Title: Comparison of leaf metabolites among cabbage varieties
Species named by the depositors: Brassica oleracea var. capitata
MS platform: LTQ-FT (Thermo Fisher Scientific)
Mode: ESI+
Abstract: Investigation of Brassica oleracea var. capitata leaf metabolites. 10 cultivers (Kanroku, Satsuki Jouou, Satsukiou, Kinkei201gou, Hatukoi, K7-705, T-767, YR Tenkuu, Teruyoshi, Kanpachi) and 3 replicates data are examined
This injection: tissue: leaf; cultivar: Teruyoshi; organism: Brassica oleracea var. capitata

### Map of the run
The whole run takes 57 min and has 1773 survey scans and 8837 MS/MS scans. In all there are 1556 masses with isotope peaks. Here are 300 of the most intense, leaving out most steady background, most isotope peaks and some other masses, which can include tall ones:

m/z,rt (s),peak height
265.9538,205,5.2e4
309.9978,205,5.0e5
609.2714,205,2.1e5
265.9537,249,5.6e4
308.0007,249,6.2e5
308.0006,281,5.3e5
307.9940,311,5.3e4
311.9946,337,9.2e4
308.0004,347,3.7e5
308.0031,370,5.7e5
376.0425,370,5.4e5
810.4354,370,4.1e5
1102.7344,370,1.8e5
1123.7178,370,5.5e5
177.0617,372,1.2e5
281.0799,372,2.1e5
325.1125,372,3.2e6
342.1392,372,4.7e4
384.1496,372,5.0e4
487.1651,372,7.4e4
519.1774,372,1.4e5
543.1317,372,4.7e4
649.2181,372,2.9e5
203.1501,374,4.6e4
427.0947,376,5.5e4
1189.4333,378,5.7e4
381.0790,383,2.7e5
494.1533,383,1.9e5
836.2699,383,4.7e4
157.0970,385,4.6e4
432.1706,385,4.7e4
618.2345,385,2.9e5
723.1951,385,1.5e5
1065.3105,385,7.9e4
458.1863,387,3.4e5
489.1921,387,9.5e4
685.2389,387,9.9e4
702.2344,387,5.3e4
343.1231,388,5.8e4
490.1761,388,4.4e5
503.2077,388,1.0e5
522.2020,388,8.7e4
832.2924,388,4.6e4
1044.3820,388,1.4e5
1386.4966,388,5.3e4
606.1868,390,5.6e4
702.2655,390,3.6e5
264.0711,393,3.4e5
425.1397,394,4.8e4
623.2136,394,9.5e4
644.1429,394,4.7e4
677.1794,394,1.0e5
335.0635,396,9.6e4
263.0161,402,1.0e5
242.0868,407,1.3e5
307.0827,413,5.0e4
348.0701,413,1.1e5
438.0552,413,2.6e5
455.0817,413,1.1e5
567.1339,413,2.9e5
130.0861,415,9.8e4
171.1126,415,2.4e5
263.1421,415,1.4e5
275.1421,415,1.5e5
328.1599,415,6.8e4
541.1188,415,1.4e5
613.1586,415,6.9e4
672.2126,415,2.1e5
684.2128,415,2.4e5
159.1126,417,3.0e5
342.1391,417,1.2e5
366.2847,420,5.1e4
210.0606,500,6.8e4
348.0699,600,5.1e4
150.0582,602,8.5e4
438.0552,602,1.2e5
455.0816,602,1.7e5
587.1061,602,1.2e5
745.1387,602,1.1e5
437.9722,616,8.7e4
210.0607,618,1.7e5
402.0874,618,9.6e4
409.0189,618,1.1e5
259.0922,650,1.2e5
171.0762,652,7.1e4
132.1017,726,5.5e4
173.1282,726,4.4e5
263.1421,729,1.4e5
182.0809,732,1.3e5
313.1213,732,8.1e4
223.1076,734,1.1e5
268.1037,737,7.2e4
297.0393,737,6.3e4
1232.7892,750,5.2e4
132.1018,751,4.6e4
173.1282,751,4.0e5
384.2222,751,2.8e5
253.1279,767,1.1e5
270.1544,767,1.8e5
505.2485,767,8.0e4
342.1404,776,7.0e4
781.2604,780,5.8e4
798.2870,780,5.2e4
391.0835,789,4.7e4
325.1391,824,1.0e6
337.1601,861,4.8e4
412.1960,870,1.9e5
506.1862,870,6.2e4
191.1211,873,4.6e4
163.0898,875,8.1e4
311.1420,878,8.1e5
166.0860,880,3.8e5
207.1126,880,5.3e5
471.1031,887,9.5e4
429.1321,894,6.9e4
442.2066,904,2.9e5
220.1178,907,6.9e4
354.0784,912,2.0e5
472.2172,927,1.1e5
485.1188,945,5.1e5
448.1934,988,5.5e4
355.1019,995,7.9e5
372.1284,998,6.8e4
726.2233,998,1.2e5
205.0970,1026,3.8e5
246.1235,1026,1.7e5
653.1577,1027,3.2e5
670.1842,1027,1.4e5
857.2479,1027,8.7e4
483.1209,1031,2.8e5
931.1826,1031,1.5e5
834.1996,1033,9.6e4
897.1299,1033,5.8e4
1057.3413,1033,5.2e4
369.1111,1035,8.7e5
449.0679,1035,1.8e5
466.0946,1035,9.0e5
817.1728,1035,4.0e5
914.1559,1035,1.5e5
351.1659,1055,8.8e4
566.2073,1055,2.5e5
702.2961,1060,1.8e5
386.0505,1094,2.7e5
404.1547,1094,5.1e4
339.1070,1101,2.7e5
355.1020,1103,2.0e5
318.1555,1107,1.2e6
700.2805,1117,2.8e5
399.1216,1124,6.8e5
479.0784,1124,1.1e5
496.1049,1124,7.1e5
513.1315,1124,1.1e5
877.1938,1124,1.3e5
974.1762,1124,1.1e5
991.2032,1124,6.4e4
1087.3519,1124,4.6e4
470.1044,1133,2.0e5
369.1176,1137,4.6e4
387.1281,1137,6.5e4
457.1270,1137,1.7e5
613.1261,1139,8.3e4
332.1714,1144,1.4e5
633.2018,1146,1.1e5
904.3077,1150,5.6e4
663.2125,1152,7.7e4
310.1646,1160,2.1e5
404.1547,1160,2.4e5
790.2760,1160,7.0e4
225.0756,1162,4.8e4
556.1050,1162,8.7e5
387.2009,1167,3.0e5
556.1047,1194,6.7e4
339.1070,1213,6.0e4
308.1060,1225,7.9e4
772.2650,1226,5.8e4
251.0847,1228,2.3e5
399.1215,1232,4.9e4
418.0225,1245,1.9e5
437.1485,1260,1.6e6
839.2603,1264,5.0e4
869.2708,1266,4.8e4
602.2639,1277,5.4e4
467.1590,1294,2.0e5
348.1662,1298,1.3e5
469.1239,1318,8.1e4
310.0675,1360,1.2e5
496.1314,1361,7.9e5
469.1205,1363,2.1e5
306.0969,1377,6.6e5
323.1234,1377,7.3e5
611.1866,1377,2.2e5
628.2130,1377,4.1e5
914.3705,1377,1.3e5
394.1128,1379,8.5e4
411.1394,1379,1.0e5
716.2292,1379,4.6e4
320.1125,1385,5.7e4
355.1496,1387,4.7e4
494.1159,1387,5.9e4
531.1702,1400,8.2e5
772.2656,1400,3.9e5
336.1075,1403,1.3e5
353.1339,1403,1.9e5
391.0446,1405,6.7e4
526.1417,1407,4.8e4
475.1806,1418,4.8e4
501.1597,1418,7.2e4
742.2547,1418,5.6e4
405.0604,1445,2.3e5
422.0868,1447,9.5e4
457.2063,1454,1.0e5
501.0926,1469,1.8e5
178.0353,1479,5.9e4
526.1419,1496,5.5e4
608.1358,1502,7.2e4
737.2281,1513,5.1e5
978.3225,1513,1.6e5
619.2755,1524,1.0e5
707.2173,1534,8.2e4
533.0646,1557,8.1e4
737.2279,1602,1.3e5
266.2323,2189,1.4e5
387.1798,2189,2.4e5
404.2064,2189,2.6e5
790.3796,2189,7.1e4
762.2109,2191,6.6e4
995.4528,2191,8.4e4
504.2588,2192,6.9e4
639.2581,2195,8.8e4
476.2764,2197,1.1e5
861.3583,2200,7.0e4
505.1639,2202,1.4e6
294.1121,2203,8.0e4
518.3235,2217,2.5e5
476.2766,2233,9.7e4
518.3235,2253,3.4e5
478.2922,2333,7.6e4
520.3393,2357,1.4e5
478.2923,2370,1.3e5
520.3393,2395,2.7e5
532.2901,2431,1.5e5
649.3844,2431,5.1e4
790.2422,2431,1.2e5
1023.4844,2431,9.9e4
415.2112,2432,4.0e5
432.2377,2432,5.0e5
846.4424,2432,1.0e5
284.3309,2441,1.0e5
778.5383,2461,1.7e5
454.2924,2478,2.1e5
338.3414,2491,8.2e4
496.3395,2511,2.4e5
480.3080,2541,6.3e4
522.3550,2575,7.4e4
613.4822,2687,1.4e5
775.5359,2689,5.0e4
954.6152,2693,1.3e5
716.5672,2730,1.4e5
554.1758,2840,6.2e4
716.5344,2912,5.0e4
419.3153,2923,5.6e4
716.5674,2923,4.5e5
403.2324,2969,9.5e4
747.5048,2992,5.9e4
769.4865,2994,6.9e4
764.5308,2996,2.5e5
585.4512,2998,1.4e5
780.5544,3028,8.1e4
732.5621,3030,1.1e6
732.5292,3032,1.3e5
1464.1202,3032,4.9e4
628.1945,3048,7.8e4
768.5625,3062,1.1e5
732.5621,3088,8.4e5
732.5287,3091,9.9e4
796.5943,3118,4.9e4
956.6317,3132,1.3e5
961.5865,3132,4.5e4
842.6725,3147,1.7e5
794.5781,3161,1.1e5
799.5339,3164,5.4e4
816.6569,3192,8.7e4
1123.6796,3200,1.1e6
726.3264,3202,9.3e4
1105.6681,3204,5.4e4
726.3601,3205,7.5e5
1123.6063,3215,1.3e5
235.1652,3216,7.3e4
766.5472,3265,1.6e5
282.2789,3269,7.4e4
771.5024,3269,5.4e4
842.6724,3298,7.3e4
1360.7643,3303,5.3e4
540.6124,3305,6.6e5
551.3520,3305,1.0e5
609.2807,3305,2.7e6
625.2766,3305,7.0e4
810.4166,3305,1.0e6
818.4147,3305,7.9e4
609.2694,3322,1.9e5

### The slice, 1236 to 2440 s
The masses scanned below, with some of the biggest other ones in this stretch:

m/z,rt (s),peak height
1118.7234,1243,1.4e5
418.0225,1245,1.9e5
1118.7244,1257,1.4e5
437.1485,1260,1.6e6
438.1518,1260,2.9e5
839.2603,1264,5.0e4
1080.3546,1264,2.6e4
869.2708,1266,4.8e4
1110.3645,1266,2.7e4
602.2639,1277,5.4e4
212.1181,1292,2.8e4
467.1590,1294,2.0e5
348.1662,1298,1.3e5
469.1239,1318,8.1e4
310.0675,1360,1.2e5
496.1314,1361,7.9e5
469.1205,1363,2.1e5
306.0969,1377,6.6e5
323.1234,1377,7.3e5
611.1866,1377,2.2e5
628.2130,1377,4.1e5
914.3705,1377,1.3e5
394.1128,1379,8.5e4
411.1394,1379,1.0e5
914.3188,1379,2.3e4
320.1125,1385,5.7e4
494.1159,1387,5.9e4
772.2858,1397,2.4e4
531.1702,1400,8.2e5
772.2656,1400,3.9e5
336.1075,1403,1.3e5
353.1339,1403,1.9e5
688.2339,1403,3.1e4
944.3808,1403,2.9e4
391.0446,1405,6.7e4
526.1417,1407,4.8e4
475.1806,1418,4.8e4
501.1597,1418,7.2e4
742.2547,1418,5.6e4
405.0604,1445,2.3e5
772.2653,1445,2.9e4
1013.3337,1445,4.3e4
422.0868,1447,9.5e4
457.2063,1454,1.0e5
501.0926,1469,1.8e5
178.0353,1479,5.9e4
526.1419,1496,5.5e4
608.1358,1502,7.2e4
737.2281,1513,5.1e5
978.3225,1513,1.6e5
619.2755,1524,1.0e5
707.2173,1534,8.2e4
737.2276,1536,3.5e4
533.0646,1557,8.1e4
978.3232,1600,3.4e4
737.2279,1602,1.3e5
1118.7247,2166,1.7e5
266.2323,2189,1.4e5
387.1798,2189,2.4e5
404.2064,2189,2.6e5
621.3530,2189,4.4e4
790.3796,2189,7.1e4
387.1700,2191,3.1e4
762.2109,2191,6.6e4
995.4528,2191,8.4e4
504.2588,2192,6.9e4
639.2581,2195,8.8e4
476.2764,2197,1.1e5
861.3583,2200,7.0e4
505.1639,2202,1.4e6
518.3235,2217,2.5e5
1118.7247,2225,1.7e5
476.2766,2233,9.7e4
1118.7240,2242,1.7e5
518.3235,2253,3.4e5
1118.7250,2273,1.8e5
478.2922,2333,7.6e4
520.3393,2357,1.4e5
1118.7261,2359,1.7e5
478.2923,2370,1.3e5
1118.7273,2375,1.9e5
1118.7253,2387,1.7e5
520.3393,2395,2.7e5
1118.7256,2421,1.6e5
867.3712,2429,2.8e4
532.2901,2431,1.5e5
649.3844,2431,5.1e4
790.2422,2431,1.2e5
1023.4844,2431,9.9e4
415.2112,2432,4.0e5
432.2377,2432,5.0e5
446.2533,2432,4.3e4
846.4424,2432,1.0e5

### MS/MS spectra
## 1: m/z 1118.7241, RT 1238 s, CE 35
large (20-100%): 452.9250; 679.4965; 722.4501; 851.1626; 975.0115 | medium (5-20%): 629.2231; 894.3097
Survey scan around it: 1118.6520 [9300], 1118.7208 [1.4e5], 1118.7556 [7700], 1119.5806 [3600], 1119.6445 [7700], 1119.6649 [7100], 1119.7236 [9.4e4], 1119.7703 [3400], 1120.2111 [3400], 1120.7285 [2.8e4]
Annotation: Ion formula probably C60H96N9O11+. This ion alone may not settle the call.
Peak formulas, by exact mass:
629.2231 C28H33N6O11+

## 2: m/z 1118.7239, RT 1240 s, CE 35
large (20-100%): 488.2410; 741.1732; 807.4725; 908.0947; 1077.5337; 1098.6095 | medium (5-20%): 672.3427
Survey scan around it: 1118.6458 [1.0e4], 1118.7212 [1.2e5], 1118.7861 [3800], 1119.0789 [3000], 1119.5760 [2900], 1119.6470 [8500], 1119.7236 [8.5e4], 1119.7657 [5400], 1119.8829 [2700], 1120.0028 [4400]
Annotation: Ion formula probably C60H96N9O11+. This ion alone may not settle the call. Some main peaks are unassigned, so the spectrum may be mixed.

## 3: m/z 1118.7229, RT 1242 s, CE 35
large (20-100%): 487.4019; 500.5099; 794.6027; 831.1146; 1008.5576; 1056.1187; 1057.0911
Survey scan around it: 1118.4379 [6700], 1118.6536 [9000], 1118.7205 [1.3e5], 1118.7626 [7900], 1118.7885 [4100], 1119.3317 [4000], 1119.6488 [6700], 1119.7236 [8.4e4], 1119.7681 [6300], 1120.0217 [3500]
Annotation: Ion formula probably C60H96N9O11+. This ion alone may not settle the call. Some main peaks are unassigned, so the spectrum may be mixed.

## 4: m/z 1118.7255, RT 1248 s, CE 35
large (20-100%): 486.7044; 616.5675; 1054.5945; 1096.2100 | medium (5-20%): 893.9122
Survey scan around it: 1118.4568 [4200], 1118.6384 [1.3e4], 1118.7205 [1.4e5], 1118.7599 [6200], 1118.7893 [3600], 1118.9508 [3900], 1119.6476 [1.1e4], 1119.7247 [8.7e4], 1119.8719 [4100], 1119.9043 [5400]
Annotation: Ion formula probably C60H96N9O11+. This ion alone may not settle the call. Some main peaks are unassigned, so the spectrum may be mixed.

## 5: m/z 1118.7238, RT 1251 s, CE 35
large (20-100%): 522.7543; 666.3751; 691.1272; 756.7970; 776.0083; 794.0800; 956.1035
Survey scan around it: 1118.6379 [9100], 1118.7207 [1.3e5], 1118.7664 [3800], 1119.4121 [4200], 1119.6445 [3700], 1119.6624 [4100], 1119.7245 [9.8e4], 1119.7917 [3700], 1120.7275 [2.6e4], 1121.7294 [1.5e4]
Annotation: Ion formula probably C60H96N9O11+. This ion alone may not settle the call. Some main peaks are unassigned, so the spectrum may be mixed.

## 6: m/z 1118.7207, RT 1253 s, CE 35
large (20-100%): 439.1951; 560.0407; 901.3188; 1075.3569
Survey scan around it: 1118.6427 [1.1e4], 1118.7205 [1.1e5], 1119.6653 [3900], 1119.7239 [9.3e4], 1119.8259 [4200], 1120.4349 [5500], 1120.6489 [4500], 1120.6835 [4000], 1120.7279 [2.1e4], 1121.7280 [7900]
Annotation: Ion formula probably C60H96N9O11+. This ion alone may not settle the call. Some main peaks are unassigned, so the spectrum may be mixed.

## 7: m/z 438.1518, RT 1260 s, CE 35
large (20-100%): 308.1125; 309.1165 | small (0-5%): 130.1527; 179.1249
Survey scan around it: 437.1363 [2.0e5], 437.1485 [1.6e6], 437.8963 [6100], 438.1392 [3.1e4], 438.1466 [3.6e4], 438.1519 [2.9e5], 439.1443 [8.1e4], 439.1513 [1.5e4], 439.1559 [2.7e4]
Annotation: Ion formula probably C20H20N7O5+.

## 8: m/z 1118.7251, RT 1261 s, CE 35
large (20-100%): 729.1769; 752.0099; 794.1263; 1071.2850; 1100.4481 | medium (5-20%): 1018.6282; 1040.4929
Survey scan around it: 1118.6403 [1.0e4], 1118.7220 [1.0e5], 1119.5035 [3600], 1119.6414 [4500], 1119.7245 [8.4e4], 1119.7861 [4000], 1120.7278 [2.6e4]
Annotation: Ion formula probably C60H96N9O11+. This ion alone may not settle the call. Some main peaks are unassigned, so the spectrum may be mixed.

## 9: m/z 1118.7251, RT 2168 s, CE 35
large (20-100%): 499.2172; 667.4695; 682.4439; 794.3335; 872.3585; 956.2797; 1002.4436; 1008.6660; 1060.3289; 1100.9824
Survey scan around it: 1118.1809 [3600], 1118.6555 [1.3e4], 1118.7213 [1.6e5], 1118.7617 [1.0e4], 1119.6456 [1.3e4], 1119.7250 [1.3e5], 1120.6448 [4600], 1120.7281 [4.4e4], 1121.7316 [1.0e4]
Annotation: Ion formula probably C60H96N9O11+. This ion alone may not settle the call.

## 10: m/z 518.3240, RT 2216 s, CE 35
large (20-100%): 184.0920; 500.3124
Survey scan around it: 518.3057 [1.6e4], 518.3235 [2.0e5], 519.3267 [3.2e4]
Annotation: Ion formula probably C26H49NO7P+. A better scan would help confirm this. Some main peaks are unassigned, so the spectrum may be mixed.

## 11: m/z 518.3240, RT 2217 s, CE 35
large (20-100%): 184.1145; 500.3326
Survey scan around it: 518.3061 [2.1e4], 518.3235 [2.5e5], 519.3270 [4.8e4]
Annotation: Ion formula probably C26H49NO7P+. A better scan would help confirm this. Some main peaks are unassigned, so the spectrum may be mixed.

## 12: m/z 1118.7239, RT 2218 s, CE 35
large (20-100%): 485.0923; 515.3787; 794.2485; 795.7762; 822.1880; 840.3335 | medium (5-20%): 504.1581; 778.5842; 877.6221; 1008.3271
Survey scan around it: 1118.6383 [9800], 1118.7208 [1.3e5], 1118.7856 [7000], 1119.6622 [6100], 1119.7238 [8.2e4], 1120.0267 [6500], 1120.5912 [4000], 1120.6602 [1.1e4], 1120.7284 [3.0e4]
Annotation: Ion formula probably C60H96N9O11+. This ion alone may not settle the call. Some main peaks are unassigned, so the spectrum may be mixed.

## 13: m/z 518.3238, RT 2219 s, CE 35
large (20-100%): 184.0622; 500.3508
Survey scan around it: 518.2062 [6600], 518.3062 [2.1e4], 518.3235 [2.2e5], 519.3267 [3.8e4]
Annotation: A weak lead: LPC 18:3, C26H48NO7P, [M+H]+. A better scan would help confirm this.
Peak formulas, by exact mass:
184.0622 C8H10NO4+

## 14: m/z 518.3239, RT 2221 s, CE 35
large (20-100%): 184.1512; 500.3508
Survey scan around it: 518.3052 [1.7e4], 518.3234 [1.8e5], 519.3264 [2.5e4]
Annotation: Ion formula probably C26H49NO7P+. A better scan would help confirm this. Some main peaks are unassigned, so the spectrum may be mixed.

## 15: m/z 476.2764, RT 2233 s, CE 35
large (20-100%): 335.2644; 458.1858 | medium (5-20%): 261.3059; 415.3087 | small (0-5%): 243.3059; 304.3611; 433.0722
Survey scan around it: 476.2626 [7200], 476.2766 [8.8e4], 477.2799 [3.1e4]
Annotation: Ion formula probably C23H43NO7P+. Some main peaks are unassigned, so the spectrum may be mixed.

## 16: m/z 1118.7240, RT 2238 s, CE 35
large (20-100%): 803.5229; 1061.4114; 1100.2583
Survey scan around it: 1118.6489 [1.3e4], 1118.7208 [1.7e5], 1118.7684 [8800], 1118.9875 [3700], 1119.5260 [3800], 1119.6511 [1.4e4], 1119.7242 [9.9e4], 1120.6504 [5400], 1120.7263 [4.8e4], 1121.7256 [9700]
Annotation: Ion formula probably C60H96N9O11+. This ion alone may not settle the call. Some main peaks are unassigned, so the spectrum may be mixed.

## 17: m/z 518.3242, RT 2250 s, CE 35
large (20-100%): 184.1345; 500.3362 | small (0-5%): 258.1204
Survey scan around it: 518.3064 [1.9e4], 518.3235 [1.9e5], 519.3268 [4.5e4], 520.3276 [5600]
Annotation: Ion formula probably C26H49NO7P+. A better scan would help confirm this. Some main peaks are unassigned, so the spectrum may be mixed.

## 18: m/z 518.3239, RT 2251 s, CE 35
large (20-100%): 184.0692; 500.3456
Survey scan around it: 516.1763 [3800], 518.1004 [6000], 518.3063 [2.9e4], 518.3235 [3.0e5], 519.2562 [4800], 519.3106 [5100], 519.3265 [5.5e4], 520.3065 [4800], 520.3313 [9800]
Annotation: Ion formula probably C26H49NO7P+. A better scan would help confirm this. Some main peaks are unassigned, so the spectrum may be mixed.

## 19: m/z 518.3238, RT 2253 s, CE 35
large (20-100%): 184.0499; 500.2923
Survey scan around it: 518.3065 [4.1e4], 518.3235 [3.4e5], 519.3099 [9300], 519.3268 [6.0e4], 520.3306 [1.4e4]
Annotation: Ion formula probably C26H49NO7P+. A better scan would help confirm this.

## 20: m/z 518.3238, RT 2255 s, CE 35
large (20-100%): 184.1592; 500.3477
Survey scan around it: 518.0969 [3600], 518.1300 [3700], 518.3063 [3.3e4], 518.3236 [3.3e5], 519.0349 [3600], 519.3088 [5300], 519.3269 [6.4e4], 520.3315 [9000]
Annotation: Ion formula probably C26H49NO7P+. A better scan would help confirm this. Some main peaks are unassigned, so the spectrum may be mixed.

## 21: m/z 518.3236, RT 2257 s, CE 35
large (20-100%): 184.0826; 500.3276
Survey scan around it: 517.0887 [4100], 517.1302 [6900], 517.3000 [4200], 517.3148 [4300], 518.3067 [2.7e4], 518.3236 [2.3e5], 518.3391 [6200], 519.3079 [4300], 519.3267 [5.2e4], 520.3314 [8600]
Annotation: Ion formula probably C26H49NO7P+. A better scan would help confirm this. Some main peaks are unassigned, so the spectrum may be mixed.

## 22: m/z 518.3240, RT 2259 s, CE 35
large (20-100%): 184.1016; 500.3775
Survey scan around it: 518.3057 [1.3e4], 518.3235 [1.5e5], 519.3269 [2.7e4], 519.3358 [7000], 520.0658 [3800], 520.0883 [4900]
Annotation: Ion formula C26H49NO7P+; adduct and structure open. A better scan would help confirm this. Some main peaks are unassigned, so the spectrum may be mixed.

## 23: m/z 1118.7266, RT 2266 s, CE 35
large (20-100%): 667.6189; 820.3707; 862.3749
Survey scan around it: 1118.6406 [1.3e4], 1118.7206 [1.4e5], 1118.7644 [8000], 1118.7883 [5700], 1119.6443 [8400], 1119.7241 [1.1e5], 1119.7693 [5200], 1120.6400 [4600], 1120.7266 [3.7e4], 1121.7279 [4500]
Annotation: Ion formula probably C60H96N9O11+. This ion alone may not settle the call.

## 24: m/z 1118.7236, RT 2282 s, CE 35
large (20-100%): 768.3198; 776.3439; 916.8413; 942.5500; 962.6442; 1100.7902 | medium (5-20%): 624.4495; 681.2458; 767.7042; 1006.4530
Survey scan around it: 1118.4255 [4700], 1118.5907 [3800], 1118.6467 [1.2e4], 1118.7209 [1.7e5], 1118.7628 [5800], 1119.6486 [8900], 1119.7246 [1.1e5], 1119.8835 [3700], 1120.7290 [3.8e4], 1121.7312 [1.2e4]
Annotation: Ion formula probably C60H96N9O11+. This ion alone may not settle the call.
Peak formulas, by exact mass:
681.2458 C32H37N6O11+
776.3439 C40H50N5O11+

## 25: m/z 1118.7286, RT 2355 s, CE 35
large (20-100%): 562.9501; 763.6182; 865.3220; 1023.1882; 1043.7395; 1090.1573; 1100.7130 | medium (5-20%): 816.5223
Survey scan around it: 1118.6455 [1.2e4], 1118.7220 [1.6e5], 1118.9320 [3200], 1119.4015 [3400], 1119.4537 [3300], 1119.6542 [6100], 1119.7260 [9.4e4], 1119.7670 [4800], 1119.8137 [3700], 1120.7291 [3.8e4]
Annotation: Ion formula probably C60H96N9O11+. This ion alone may not settle the call. Some main peaks are unassigned, so the spectrum may be mixed.

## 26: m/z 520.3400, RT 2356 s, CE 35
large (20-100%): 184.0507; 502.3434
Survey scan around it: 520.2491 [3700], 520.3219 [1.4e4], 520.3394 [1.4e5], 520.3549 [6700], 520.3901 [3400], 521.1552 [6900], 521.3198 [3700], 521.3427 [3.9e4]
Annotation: A weak lead: LPC 18:2, C26H50NO7P, [M+H]+. A better scan would help confirm this.

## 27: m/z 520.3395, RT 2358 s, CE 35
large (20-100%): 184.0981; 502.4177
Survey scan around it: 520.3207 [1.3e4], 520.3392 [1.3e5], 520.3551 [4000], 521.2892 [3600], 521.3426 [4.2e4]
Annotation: A weak lead: LPC 18:2, C26H50NO7P, [M+H]+. A better scan would help confirm this.
Peak formulas, by exact mass:
184.0981 C9H14NO3+

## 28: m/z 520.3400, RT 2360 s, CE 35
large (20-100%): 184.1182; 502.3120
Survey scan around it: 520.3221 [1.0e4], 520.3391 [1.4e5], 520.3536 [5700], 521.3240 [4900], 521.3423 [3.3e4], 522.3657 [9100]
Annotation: Ion formula probably C26H51NO7P+. A better scan would help confirm this. Some main peaks are unassigned, so the spectrum may be mixed.

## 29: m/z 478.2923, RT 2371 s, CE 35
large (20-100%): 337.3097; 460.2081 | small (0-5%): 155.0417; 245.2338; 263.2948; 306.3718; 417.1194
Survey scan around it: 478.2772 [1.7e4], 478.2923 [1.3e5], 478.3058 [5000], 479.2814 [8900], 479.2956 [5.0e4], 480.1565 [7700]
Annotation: Ion formula probably C23H45NO7P+. A better scan would help confirm this. Some main peaks are unassigned, so the spectrum may be mixed.

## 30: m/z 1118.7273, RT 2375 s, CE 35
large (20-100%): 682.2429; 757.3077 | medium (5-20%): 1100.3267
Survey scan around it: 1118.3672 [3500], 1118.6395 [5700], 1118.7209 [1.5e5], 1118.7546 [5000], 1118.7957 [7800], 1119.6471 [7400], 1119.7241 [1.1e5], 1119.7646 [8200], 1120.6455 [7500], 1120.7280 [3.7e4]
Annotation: Ion formula probably C60H96N9O11+. This ion alone may not settle the call.
Peak formulas, by exact mass:
682.2429 C31H36N7O11+

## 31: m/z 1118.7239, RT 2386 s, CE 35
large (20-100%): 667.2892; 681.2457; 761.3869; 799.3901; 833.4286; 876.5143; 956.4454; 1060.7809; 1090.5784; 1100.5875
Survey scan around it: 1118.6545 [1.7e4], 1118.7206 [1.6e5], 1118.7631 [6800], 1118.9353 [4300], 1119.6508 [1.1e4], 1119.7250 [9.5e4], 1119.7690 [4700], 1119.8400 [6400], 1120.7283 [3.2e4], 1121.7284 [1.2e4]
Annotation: [M+NH4]+ of C60H92N8O11; a weak lead is Aureobasidin A, CCC(C)C1NC(=O)C2CCCN2C(=O)C(Cc2ccccc2)N(C)C(=O)C(Cc2ccccc2)NC(=O)C(C(C)C)N(C)C(=O)C(C(C)CC)OC(=O)C(C(C)(C)O)N(C)C(=O)C(CC(C)C)NC(=O)C(C(C)C)N(C)C1=O or something close to it. This ion alone may not settle the call.
Peak formulas, by exact mass:
681.2457 C32H37N6O11+
833.4286 C45H61N4O11+

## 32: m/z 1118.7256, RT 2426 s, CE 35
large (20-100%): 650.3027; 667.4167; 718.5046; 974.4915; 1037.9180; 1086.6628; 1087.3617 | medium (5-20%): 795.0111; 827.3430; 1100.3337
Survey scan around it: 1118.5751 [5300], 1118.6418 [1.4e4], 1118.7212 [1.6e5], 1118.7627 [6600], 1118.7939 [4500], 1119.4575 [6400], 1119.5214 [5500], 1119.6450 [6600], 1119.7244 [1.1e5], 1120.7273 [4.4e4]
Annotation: [M+NH4]+ of C60H92N8O11; a weak lead is Aureobasidin A, CCC(C)C1NC(=O)C2CCCN2C(=O)C(Cc2ccccc2)N(C)C(=O)C(Cc2ccccc2)NC(=O)C(C(C)C)N(C)C(=O)C(C(C)CC)OC(=O)C(C(C)(C)O)N(C)C(=O)C(CC(C)C)NC(=O)C(C(C)C)N(C)C1=O or something close to it. This ion alone may not settle the call.

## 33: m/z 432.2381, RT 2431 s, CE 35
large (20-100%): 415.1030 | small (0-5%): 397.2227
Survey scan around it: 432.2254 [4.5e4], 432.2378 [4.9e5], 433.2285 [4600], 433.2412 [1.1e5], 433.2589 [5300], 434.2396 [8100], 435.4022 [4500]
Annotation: Ion formula probably C24H34NO6+. A better scan would help confirm this. Some main peaks are unassigned, so the spectrum may be mixed.

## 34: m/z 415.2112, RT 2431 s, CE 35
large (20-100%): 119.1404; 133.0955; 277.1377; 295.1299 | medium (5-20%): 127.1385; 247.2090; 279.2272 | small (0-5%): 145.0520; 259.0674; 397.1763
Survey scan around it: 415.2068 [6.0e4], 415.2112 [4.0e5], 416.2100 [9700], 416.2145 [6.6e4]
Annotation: Ion formula probably C24H31O6+. This ion alone may not settle the call. Some main peaks are unassigned, so the spectrum may be mixed.

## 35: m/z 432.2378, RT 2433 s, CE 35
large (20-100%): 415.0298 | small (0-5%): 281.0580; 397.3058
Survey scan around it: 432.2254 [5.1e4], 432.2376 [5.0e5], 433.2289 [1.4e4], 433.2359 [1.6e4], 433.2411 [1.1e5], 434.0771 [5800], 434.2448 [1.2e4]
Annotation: Ion formula probably C24H34NO6+. A better scan would help confirm this. Some main peaks are unassigned, so the spectrum may be mixed.

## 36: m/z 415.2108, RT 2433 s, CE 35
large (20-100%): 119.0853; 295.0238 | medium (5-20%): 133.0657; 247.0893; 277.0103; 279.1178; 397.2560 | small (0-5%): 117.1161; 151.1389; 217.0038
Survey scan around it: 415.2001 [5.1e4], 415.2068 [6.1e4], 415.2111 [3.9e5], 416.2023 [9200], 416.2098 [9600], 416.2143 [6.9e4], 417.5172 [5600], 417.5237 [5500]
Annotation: Ion formula probably C24H31O6+. This ion alone may not settle the call.
Peak formulas, by exact mass:
119.0853 C9H11+
133.0657 C9H9O+

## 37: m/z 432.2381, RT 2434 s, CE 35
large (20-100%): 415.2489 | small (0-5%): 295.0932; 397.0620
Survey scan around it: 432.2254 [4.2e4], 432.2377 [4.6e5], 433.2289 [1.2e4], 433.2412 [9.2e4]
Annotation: Ion formula probably C24H34NO6+. A better scan would help confirm this. Some main peaks are unassigned, so the spectrum may be mixed.

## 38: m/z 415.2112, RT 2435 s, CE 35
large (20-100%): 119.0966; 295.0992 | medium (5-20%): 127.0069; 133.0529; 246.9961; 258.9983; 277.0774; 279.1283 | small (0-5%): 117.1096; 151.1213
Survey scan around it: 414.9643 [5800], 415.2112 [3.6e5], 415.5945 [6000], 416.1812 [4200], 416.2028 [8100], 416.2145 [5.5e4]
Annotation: Ion formula probably C24H31O6+. This ion alone may not settle the call. Some main peaks are unassigned, so the spectrum may be mixed.

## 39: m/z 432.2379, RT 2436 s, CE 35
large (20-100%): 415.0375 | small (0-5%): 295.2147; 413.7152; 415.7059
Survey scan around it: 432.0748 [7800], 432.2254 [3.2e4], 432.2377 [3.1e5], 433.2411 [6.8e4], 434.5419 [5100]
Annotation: Ion formula probably C24H34NO6+. A better scan would help confirm this. Some main peaks are unassigned, so the spectrum may be mixed.

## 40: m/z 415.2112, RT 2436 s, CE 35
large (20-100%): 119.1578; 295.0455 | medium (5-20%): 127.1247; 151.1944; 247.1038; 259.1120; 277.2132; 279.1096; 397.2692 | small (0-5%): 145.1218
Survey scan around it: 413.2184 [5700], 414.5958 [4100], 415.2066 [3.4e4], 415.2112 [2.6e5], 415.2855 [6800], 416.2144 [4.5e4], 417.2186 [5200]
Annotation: Ion formula probably C24H31O6+. This ion alone may not settle the call. Some main peaks are unassigned, so the spectrum may be mixed.

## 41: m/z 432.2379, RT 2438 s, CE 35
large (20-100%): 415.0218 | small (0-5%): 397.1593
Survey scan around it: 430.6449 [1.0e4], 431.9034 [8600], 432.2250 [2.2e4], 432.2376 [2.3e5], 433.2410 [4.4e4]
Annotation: Ion formula probably C24H34NO6+. A better scan would help confirm this. Some main peaks are unassigned, so the spectrum may be mixed.

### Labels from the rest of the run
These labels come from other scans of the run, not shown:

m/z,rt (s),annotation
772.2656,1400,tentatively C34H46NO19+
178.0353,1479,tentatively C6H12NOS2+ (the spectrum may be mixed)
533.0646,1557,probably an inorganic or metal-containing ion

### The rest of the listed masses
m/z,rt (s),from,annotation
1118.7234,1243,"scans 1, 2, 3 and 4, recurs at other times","tentatively C60H96N9O11+ (perhaps background, or a peak's tail)"
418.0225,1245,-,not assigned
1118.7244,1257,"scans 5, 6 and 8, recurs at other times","tentatively C60H96N9O11+ (the spectrum may be mixed) (perhaps background, or a peak's tail)"
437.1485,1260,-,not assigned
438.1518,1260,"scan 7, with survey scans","probably an isotope peak of 437.1485, and not the ion that its scan alone suggests"
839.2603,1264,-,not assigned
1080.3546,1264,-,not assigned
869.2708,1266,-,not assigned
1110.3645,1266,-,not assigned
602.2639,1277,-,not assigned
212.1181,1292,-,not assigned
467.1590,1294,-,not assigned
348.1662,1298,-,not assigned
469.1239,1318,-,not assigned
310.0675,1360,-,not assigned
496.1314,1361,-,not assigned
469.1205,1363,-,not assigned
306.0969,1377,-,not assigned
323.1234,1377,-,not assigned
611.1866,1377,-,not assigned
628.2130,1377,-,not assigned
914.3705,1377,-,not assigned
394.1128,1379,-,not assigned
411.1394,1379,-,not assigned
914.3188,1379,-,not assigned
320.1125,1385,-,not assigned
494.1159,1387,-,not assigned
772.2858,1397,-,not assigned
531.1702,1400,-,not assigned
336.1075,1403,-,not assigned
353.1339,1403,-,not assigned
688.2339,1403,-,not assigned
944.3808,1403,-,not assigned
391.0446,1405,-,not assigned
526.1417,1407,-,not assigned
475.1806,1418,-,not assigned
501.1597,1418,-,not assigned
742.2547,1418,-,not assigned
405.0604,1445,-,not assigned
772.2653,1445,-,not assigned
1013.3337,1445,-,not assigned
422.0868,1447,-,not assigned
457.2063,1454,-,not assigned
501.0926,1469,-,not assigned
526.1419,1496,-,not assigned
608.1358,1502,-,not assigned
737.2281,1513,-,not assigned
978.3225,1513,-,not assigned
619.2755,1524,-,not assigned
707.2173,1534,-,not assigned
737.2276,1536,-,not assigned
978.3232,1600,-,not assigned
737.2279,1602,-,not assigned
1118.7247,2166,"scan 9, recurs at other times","tentatively C60H96N9O11+ (perhaps background, or a peak's tail)"
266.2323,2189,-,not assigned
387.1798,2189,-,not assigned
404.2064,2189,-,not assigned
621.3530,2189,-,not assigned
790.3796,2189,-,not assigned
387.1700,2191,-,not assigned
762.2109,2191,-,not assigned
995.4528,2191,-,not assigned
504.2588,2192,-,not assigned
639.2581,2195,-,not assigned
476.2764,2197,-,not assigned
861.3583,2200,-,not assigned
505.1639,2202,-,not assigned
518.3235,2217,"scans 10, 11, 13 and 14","tentatively LPC 18:3, C26H48NO7P [M+H]+"
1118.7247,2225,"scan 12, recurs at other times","tentatively C60H96N9O11+ (the spectrum may be mixed) (perhaps background, or a peak's tail)"
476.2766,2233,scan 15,tentatively C23H43NO7P+ (the spectrum may be mixed)
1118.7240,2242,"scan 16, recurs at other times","tentatively C60H96N9O11+ (the spectrum may be mixed) (perhaps background, or a peak's tail)"
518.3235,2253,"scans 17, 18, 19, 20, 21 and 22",tentatively C26H49NO7P+ (the spectrum may be mixed)
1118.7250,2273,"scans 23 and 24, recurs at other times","tentatively C60H96N9O11+ (perhaps background, or a peak's tail)"
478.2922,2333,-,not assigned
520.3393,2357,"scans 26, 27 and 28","tentatively LPC 18:2, C26H50NO7P [M+H]+"
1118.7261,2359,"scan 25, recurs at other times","tentatively C60H96N9O11+ (the spectrum may be mixed) (perhaps background, or a peak's tail)"
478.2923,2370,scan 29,tentatively C23H45NO7P+ (the spectrum may be mixed)
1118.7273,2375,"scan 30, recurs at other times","tentatively C60H96N9O11+ (perhaps background, or a peak's tail)"
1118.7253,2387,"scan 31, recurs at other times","tentatively Aureobasidin A or an isomer, C60H92N8O11 [M+NH4]+ (perhaps background, or a peak's tail)"
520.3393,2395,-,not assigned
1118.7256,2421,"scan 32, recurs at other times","tentatively Aureobasidin A or an isomer, C60H92N8O11 [M+NH4]+ (perhaps background, or a peak's tail)"
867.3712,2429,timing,probably [2M+K]+ of the molecule that gives 432.2377 (tentatively C24H30O6)
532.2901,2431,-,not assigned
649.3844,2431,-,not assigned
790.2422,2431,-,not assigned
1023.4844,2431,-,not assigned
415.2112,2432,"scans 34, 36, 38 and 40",tentatively C24H31O6+ (the spectrum may be mixed)
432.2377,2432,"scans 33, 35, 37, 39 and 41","tentatively C24H34NO6+ (the spectrum may be mixed), which with 846.4424 and 867.3712 fits [M+NH4]+ of C24H30O6"
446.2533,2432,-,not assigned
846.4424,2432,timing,probably [2M+NH4]+ of the molecule that gives 432.2377 (tentatively C24H30O6)

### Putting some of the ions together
- At 2432 s, 3 masses probably come from one molecule, C24H30O6: 432.2377 [M+NH4]+, 846.4424 [2M+NH4]+ and 867.3712 [2M+K]+.